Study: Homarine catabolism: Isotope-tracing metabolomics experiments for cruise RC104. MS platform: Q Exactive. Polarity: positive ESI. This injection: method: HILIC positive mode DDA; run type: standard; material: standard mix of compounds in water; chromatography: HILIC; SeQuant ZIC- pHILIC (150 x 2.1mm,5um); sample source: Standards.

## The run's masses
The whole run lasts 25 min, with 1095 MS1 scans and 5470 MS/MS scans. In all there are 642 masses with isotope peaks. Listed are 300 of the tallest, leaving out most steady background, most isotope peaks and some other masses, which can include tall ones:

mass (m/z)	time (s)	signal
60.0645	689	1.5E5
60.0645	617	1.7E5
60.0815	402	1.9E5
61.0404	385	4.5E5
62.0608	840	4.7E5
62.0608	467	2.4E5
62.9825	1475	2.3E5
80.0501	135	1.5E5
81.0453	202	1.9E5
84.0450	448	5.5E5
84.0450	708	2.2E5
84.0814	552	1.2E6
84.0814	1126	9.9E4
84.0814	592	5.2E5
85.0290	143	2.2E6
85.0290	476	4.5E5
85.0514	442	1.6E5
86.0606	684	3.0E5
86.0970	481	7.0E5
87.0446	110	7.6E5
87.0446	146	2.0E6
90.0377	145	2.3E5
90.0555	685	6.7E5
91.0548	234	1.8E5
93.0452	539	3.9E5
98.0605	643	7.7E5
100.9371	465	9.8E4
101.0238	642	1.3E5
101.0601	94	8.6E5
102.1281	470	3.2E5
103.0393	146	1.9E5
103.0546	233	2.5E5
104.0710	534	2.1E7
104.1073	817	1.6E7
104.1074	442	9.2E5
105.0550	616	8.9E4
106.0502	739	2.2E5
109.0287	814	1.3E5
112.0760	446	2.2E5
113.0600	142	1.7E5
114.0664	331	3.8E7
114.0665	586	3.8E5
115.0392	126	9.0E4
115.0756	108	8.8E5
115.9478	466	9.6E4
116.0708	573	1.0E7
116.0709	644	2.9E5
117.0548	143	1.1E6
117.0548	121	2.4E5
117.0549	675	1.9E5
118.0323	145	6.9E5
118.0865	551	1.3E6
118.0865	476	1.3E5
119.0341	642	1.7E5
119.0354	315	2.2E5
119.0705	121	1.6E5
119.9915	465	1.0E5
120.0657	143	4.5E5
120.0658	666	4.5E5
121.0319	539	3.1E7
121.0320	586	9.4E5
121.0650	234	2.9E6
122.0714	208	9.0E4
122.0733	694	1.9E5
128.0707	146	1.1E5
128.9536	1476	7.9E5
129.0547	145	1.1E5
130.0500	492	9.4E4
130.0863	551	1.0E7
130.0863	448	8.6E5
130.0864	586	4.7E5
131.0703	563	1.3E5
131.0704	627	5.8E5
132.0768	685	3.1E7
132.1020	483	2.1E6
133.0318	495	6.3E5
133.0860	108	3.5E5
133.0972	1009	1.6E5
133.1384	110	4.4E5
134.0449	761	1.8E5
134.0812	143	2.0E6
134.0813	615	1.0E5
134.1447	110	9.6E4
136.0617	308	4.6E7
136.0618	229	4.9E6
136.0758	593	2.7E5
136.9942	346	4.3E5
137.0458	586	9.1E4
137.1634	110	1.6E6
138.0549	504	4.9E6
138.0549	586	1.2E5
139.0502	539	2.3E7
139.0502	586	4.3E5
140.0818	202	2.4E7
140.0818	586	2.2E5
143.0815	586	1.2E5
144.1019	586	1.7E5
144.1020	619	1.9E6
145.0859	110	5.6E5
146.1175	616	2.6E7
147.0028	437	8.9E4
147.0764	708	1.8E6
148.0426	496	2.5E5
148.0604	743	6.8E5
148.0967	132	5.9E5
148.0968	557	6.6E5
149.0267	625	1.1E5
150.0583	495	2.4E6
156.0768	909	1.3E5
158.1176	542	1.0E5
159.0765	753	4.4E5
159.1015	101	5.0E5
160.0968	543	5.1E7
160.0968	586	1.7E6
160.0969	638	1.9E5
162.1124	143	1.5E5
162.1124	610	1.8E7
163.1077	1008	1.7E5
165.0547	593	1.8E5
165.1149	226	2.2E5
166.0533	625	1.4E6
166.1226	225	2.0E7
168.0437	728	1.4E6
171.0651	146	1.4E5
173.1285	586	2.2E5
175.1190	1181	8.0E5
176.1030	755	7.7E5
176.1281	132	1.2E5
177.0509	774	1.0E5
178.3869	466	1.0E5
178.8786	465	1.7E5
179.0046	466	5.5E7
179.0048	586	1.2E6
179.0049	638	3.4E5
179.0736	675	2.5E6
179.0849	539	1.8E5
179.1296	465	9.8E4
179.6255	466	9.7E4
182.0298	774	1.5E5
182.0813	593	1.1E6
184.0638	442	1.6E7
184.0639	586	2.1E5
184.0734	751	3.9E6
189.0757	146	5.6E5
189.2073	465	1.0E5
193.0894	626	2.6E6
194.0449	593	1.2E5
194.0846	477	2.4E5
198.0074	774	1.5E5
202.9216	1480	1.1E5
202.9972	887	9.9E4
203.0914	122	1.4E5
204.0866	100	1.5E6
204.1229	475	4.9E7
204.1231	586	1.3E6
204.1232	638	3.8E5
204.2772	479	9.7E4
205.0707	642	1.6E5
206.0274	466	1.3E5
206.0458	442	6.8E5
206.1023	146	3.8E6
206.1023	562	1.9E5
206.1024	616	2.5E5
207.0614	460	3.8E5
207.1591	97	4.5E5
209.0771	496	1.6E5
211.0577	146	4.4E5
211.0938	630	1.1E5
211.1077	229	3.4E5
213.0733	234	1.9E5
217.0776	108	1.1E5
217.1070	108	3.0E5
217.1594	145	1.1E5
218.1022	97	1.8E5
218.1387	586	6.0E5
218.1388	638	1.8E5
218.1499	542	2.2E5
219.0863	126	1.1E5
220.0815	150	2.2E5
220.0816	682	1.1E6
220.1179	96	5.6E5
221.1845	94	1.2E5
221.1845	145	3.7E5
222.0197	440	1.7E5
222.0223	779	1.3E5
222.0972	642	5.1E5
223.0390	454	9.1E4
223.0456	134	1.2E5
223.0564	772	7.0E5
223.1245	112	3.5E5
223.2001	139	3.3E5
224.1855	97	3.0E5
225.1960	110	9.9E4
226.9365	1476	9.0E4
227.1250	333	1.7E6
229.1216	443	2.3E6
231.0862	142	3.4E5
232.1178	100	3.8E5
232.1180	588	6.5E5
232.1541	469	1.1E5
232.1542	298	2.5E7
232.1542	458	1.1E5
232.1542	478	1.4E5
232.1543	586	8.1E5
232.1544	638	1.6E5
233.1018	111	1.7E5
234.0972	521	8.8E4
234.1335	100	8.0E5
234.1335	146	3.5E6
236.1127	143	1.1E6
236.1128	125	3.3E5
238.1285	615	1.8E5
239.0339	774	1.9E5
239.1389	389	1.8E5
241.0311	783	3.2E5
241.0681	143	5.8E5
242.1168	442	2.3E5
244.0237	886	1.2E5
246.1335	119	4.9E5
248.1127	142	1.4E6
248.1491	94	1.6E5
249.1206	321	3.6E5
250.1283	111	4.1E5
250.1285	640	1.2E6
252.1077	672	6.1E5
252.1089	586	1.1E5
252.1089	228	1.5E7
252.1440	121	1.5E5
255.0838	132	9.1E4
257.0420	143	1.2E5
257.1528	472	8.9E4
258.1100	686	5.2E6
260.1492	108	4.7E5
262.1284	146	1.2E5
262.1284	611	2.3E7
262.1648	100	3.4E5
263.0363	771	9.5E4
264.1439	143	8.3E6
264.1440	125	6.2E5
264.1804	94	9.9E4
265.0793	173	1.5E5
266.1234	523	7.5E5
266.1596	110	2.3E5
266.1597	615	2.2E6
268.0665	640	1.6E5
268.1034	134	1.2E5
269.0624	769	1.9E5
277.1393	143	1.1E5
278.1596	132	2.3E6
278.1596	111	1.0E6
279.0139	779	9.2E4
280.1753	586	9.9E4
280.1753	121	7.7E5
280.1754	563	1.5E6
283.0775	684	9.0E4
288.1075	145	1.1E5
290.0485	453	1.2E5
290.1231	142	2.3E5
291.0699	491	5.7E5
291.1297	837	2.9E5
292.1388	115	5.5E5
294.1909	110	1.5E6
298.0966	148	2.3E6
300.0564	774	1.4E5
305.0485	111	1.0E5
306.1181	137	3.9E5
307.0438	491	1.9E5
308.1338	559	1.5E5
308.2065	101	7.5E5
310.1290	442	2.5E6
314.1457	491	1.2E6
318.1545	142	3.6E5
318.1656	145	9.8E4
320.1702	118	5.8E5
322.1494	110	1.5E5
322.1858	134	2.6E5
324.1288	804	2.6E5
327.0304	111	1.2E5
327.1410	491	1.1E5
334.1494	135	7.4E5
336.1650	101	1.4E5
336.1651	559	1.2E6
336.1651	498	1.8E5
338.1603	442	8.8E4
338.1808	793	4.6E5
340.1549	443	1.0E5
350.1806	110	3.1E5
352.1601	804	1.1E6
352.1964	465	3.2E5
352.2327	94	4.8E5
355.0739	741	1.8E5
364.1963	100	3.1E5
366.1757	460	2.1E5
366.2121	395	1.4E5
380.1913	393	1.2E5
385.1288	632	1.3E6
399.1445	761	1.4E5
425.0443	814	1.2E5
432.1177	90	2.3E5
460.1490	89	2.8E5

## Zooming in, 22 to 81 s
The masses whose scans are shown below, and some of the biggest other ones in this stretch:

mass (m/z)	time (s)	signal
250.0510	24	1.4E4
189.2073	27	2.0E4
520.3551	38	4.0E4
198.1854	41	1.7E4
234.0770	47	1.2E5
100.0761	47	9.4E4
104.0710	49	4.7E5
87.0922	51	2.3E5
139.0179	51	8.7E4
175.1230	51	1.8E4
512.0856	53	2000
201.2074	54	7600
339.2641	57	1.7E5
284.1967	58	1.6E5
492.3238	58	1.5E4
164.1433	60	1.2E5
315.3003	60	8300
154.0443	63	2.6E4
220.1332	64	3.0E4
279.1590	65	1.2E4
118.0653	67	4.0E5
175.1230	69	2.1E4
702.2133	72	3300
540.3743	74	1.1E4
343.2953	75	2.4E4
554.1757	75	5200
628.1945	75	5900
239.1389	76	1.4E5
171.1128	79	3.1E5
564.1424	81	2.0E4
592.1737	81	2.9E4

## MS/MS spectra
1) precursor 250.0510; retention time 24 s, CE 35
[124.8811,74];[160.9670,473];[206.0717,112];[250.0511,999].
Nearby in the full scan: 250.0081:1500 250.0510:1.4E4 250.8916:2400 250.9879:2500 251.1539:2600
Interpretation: Ion formula C7H17KNO4S+; adduct and structure open. Another ion of the same compound would help confirm this.
Fragment ions:
  250.0511 = C7H17KNO4S+ (precursor)
  160.9670 = C3H6KO3S+

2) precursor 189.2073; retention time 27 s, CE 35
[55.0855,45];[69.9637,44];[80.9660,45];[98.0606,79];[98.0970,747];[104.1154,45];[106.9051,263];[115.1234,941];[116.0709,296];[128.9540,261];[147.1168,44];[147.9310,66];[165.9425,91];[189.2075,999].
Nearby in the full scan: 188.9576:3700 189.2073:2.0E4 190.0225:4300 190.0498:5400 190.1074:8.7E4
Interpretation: Tentatively NCCCNCCCNCCCN or a related isomer (C9H24N4, [M+H]+). Likely class: Organonitrogen compounds.
Fragment ions:
  189.2075 = C9H25N4+ (precursor)
  115.1234 = C6H15N2+
  98.0970 = C6H12N+
Possible structures for C9H24N4 [M+H]+ (probability):
  NCCCNCCCNCCCN 46%
  other 54%

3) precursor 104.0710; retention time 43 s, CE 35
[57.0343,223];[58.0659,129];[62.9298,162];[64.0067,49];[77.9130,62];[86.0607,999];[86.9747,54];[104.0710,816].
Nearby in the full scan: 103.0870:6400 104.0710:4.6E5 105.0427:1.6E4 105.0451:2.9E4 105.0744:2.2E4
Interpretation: Likely 3-aminoisobutanoic acid, CC(CN)C(=O)O (C4H9NO2, [M+H]+).
Fragment ions:
  104.0710 = C4H10NO2+ (precursor)
  86.0607 = C4H8NO+
  58.0659 = C3H8N+
  57.0343 = C3H5O+
Possible structures for C4H9NO2 [M+H]+ (probability):
  3-aminoisobutanoic acid, CC(CN)C(=O)O 79%
  other 21%

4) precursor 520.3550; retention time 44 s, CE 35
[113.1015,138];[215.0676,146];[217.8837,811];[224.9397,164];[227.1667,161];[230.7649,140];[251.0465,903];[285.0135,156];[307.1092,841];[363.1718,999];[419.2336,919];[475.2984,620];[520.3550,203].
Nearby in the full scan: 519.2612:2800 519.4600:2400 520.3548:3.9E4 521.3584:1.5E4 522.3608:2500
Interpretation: Best ion formula, uncertain: C30H51NO4P+.

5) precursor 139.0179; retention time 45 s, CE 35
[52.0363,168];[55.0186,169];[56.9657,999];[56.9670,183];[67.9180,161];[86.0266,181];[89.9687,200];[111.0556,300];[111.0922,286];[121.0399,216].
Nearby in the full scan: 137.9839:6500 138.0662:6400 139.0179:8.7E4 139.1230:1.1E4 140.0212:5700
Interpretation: Reads as calcium adduct ion (CaC4H7N2O+). A better scan would help confirm this.

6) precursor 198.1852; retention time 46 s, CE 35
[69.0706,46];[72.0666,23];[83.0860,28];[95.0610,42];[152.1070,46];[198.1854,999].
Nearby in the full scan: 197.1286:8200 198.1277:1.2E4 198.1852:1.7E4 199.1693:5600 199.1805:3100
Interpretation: Best ion formula, uncertain: C12H24NO+. The spectrum may be mixed.

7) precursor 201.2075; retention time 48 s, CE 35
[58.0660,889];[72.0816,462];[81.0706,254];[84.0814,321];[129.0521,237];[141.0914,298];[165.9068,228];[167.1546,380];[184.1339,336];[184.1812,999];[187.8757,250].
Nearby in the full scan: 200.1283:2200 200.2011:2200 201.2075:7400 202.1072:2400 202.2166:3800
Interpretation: C10H25N4+; most likely C10H24N4 as [M+H]+. No structure assigned. Likely class: Organonitrogen compounds.
Fragment ions:
  184.1812 = C10H22N3+
  84.0814 = C5H10N+
  81.0706 = C6H9+
  72.0816 = C4H10N+
  58.0660 = C3H8N+
Possible structures for C10H24N4 [M+H]+ (probability):
  Cyclam, C1CNCCNCCCNCCNC1 29%
  3-[4-(3-aminopropyl)piperazin-1-yl]propan-1-amine, NCCCN1CCN(CCCN)CC1 12%
  other 59%

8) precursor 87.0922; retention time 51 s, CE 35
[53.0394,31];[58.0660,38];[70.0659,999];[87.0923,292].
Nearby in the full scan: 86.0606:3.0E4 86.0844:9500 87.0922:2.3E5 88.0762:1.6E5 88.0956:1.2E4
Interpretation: C4H11N2+; most likely C4H10N2 as [M+H]+. No structure assigned.
Fragment ions:
  87.0923 = C4H11N2+ (precursor)
  70.0659 = C4H8N+

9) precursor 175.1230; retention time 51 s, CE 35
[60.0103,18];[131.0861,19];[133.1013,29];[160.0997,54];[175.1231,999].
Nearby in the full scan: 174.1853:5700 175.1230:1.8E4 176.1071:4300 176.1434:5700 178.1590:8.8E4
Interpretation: C11H15N2+; most likely C11H14N2 as [M+H]+. No structure assigned.
Fragment ions:
  175.1231 = C11H15N2+ (precursor)
  160.0997 = C10H12N2+•
  133.1013 = C10H13+
  131.0861 = C10H11+

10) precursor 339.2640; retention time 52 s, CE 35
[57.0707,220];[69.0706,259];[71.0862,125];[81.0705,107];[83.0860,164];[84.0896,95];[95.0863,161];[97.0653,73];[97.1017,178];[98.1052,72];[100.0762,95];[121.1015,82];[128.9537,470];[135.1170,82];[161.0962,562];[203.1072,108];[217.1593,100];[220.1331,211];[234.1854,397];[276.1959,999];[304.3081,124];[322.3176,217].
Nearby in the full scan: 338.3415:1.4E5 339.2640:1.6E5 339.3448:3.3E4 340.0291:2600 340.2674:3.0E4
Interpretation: Low-mass fragments fit 161.0962 C11H13O+, 135.1170 C10H15+, 121.1015 C9H13+, 100.0762 C5H10NO+, 97.1017 C7H13+, 97.0653 C6H9O+, 95.0863 C7H11+, 83.0860 C6H11+, 81.0705 C6H9+, 71.0862 C5H11+.

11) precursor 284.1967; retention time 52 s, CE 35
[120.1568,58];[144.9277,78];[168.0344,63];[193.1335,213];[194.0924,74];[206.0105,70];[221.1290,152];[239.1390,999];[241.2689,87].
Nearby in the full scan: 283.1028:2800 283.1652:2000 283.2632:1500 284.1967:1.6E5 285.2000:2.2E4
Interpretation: Best ion formula, uncertain: C14H26N3O3+.
Fragment ions:
  239.1390 = C12H19N2O3+
  221.1290 = C12H17N2O2+
  193.1335 = C11H17N2O+

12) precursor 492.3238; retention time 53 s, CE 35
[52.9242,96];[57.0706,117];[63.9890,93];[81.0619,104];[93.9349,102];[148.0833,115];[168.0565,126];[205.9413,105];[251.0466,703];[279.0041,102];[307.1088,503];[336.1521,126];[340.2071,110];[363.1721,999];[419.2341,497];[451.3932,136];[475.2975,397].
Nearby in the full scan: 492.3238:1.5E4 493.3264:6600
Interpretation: Best ion formula, uncertain: C28H47NO4P+. A better scan would help confirm this.

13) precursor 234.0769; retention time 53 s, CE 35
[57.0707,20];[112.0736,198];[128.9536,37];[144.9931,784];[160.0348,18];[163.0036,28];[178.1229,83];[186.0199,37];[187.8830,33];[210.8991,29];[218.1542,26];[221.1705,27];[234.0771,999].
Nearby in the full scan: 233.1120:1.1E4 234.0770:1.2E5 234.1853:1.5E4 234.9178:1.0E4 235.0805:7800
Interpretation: [M+Na]+ of C7H17NO4S; best candidate, uncertain: C[N+](C)(CCO)CCCS(=O)(=O)[O-]. Likely class: Organic sulfonic acids and derivatives.
Fragment ions:
  234.0771 = C7H17NNaO4S+ (precursor)
  144.9931 = C3H6NaO3S+
  112.0736 = C4H11NNaO+
Possible structures for C7H17NO4S [M+Na]+ (probability):
  C[N+](C)(CCO)CCCS(=O)(=O)[O-] 54%
  other 46%

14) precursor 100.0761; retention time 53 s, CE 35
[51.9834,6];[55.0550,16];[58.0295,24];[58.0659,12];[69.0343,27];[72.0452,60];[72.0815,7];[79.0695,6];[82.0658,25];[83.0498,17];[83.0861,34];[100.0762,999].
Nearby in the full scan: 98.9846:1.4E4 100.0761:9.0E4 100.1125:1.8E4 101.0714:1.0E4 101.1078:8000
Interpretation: C5H10NO+; most likely C5H9NO as [M+H]+. No structure assigned.
Fragment ions:
  100.0762 = C5H10NO+ (precursor)
  83.0498 = C5H7O+
  82.0658 = C5H8N+
  72.0815 = C4H10N+
  72.0452 = C3H6NO+
  69.0343 = C4H5O+
  58.0659 = C3H8N+
  58.0295 = C2H4NO+
  55.0550 = C4H7+
Possible structures for C5H9NO [M+H]+ (probability):
  Butyl isocyanate, CCCCN=C=O 16%
  4-ethylazetidin-2-one, CCC1CC(=O)N1 7%
  other 77%

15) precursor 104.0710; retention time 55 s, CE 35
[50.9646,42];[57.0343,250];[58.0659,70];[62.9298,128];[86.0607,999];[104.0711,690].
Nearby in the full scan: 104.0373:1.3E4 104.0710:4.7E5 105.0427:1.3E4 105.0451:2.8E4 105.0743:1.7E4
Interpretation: Likely 3-aminoisobutanoic acid, CC(CN)C(=O)O (C4H9NO2, [M+H]+).
Fragment ions:
  104.0711 = C4H10NO2+ (precursor)
  86.0607 = C4H8NO+
  58.0659 = C3H8N+
  57.0343 = C3H5O+
Possible structures for C4H9NO2 [M+H]+ (probability):
  3-aminoisobutanoic acid, CC(CN)C(=O)O 80%
  other 20%

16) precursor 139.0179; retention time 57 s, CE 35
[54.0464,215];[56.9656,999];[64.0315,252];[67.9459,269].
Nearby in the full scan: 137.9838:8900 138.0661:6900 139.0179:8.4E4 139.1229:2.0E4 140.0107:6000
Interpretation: Reads as inorganic or metal-containing ion.

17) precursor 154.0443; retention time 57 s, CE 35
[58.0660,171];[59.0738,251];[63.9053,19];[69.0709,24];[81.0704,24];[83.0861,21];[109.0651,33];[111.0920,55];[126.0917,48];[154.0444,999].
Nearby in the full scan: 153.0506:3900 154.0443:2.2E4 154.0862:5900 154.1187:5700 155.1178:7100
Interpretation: Low-mass fragments fit 109.0651 C7H9O+, 81.0704 C6H9+.

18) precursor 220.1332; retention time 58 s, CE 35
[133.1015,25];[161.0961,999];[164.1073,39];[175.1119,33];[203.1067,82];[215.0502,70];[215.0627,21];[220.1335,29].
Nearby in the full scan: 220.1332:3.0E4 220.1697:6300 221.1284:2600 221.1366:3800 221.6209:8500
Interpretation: Ion formula C13H18NO2+; adduct and structure open.
Fragment ions:
  220.1335 = C13H18NO2+ (precursor)
  203.1067 = C13H15O2+
  161.0961 = C11H13O+

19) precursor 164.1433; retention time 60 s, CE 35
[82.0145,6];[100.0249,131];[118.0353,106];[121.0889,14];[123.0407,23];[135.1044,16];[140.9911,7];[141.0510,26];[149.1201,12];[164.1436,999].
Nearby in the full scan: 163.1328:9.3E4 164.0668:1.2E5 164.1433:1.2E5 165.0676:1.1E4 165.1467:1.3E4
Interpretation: Best ion formula, uncertain: C11H18N+. The spectrum may be mixed.

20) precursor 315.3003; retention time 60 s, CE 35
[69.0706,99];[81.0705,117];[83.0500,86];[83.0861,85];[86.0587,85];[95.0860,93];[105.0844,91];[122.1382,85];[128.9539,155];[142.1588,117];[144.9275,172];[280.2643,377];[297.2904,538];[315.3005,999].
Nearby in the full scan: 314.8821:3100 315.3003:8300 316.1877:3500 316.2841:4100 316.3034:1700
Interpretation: Ion formula C18H39N2O2+; adduct and structure open.
Fragment ions:
  315.3005 = C18H39N2O2+ (precursor)
  297.2904 = C18H37N2O+
  280.2643 = C18H34NO+
  142.1588 = C9H20N+
  95.0860 = C7H11+
  83.0861 = C6H11+
  83.0500 = C5H7O+
  81.0705 = C6H9+
  69.0706 = C5H9+

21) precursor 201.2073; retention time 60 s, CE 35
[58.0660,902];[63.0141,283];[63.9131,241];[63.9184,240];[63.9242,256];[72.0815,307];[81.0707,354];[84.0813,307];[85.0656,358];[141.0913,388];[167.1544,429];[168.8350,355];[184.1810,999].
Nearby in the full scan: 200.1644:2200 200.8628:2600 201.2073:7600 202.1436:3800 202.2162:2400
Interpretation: C10H25N4+; most likely C10H24N4 as [M+H]+. No structure assigned.
Fragment ions:
  184.1810 = C10H22N3+
  84.0813 = C5H10N+
  81.0707 = C6H9+
  72.0815 = C4H10N+
  58.0660 = C3H8N+

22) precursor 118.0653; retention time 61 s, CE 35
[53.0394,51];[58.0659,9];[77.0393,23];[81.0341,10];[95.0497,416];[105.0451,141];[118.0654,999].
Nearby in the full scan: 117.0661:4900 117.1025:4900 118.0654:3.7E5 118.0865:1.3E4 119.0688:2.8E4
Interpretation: Best ion formula, uncertain: C8H8N+.

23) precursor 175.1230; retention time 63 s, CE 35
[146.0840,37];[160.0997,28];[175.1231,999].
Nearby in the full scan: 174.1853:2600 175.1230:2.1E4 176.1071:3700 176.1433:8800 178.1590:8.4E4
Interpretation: C11H15N2+; most likely C11H14N2 as [M+H]+. No structure assigned.
Fragment ions:
  175.1231 = C11H15N2+ (precursor)
  160.0997 = C10H12N2+•
  146.0840 = C9H10N2+•
Possible structures (probability):
  6-methyl-2-propyl-1H-benzimidazole, CCCc1nc2ccc(C)cc2[nH]1 as [M+H]+ 19%
  1-ethyl-2,3-dimethylbenzimidazol-3-ium, CCn1c(C)[n+](C)c2ccccc21 as [M]+ 3%
  other 78%

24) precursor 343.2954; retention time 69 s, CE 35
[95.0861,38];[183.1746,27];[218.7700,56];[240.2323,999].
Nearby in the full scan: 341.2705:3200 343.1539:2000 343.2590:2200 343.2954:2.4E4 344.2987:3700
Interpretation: C19H39N2O3, seen as [M]+. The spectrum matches Lauramidopropyl betaine, CCCCCCCCCCCC(=O)NCCC[N+](C)(C)CC(=O)O (MSI level 2). Branching and double-bond position are not determined by this spectrum. Compound class: Organic acids and derivatives > Carboxylic acids and derivatives.
Fragment ions:
  240.2323 = C15H30NO+
  95.0861 = C7H11+

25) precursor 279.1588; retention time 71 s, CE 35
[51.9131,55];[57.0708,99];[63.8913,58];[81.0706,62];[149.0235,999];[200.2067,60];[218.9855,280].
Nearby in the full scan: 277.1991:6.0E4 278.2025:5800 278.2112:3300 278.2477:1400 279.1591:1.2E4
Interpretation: C16H23O4+; most likely C16H22O4 as [M+H]+. No structure assigned. Likely class: Benzene and substituted derivatives.
Fragment ions:
  149.0235 = C8H5O3+
  81.0706 = C6H9+
  57.0708 = C4H9+

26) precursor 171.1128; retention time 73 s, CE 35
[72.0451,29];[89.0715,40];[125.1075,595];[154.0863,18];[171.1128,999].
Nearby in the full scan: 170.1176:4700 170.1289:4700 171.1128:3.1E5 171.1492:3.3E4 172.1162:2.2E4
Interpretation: C8H15N2O2+; most likely C8H14N2O2 as [M+H]+. No structure assigned. Likely class: Carboxylic acids and derivatives.
Fragment ions:
  171.1128 = C8H15N2O2+ (precursor)
  125.1075 = C7H13N2+
  89.0715 = C3H9N2O+
  72.0451 = C3H6NO+

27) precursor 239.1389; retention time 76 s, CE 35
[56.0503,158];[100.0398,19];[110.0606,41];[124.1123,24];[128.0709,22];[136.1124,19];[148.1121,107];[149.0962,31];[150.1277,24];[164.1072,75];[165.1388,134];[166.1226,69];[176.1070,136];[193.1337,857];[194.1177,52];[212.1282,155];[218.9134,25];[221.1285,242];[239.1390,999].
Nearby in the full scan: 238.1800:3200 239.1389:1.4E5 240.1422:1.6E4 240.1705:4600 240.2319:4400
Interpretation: Ion formula C12H19N2O3+; adduct and structure open. Likely class: Carboxylic acids and derivatives.
Fragment ions:
  239.1390 = C12H19N2O3+ (precursor)
  221.1285 = C12H17N2O2+
  212.1282 = C11H18NO3+
  194.1177 = C11H16NO2+
  193.1337 = C11H17N2O+
  176.1070 = C11H14NO+
  166.1226 = C10H16NO+
  165.1388 = C10H17N2+
  164.1072 = C10H14NO+
  148.1121 = C10H14N+
  110.0606 = C6H8NO+
  56.0503 = C3H6N+

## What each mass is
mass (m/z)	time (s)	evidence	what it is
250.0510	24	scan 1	probably C7H17KNO4S+
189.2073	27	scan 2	tentatively NCCCNCCCNCCCN or an isomer, C9H24N4 [M+H]+, usually a lab contaminant
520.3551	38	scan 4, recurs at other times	tentatively C30H51NO4P+ (perhaps background, or a peak's tail)
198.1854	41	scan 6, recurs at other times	tentatively C12H24NO+ (the spectrum may be mixed) (perhaps background, or a peak's tail)
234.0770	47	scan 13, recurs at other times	tentatively C[N+](C)(CCO)CCCS(=O)(=O)[O-], C7H17NO4S [M+Na]+, usually a lab contaminant (perhaps background, or a peak's tail)
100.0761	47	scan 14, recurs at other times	probably C5H9NO [M+H]+ (perhaps background, or a peak's tail)
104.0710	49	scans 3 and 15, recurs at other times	likely 3-aminoisobutanoic acid, C4H9NO2 [M+H]+ (perhaps background, or a peak's tail)
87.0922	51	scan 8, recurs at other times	probably C4H10N2 [M+H]+ (perhaps background, or a peak's tail)
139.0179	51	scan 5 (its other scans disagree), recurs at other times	probably a calcium adduct ion (perhaps background, or a peak's tail)
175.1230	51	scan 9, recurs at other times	probably C11H14N2 [M+H]+ (perhaps background, or a peak's tail)
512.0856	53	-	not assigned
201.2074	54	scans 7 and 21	probably C10H24N4 [M+H]+
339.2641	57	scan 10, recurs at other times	not assigned (perhaps background, or a peak's tail)
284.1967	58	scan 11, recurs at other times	tentatively C14H26N3O3+ (perhaps background, or a peak's tail)
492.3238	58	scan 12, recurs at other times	tentatively C28H47NO4P+ (perhaps background, or a peak's tail)
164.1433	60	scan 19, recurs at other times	tentatively C11H18N+ (the spectrum may be mixed) (perhaps background, or a peak's tail)
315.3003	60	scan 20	C18H39N2O2+
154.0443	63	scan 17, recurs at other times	not assigned (perhaps background, or a peak's tail)
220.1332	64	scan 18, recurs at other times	C13H18NO2+ (perhaps background, or a peak's tail)
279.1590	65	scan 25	probably C16H22O4 [M+H]+
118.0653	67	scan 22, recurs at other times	tentatively C8H8N+ (perhaps background, or a peak's tail)
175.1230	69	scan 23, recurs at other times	probably C11H14N2 [M+H]+ (perhaps background, or a peak's tail)
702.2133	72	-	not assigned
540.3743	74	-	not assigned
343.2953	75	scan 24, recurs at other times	putatively Lauramidopropyl betaine or an isomer, C19H39N2O3 [M]+, usually a lab contaminant (perhaps background, or a peak's tail)
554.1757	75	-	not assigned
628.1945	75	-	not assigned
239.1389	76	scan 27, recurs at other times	C12H19N2O3+ (perhaps background, or a peak's tail)
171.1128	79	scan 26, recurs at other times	probably C8H14N2O2 [M+H]+ (perhaps background, or a peak's tail)
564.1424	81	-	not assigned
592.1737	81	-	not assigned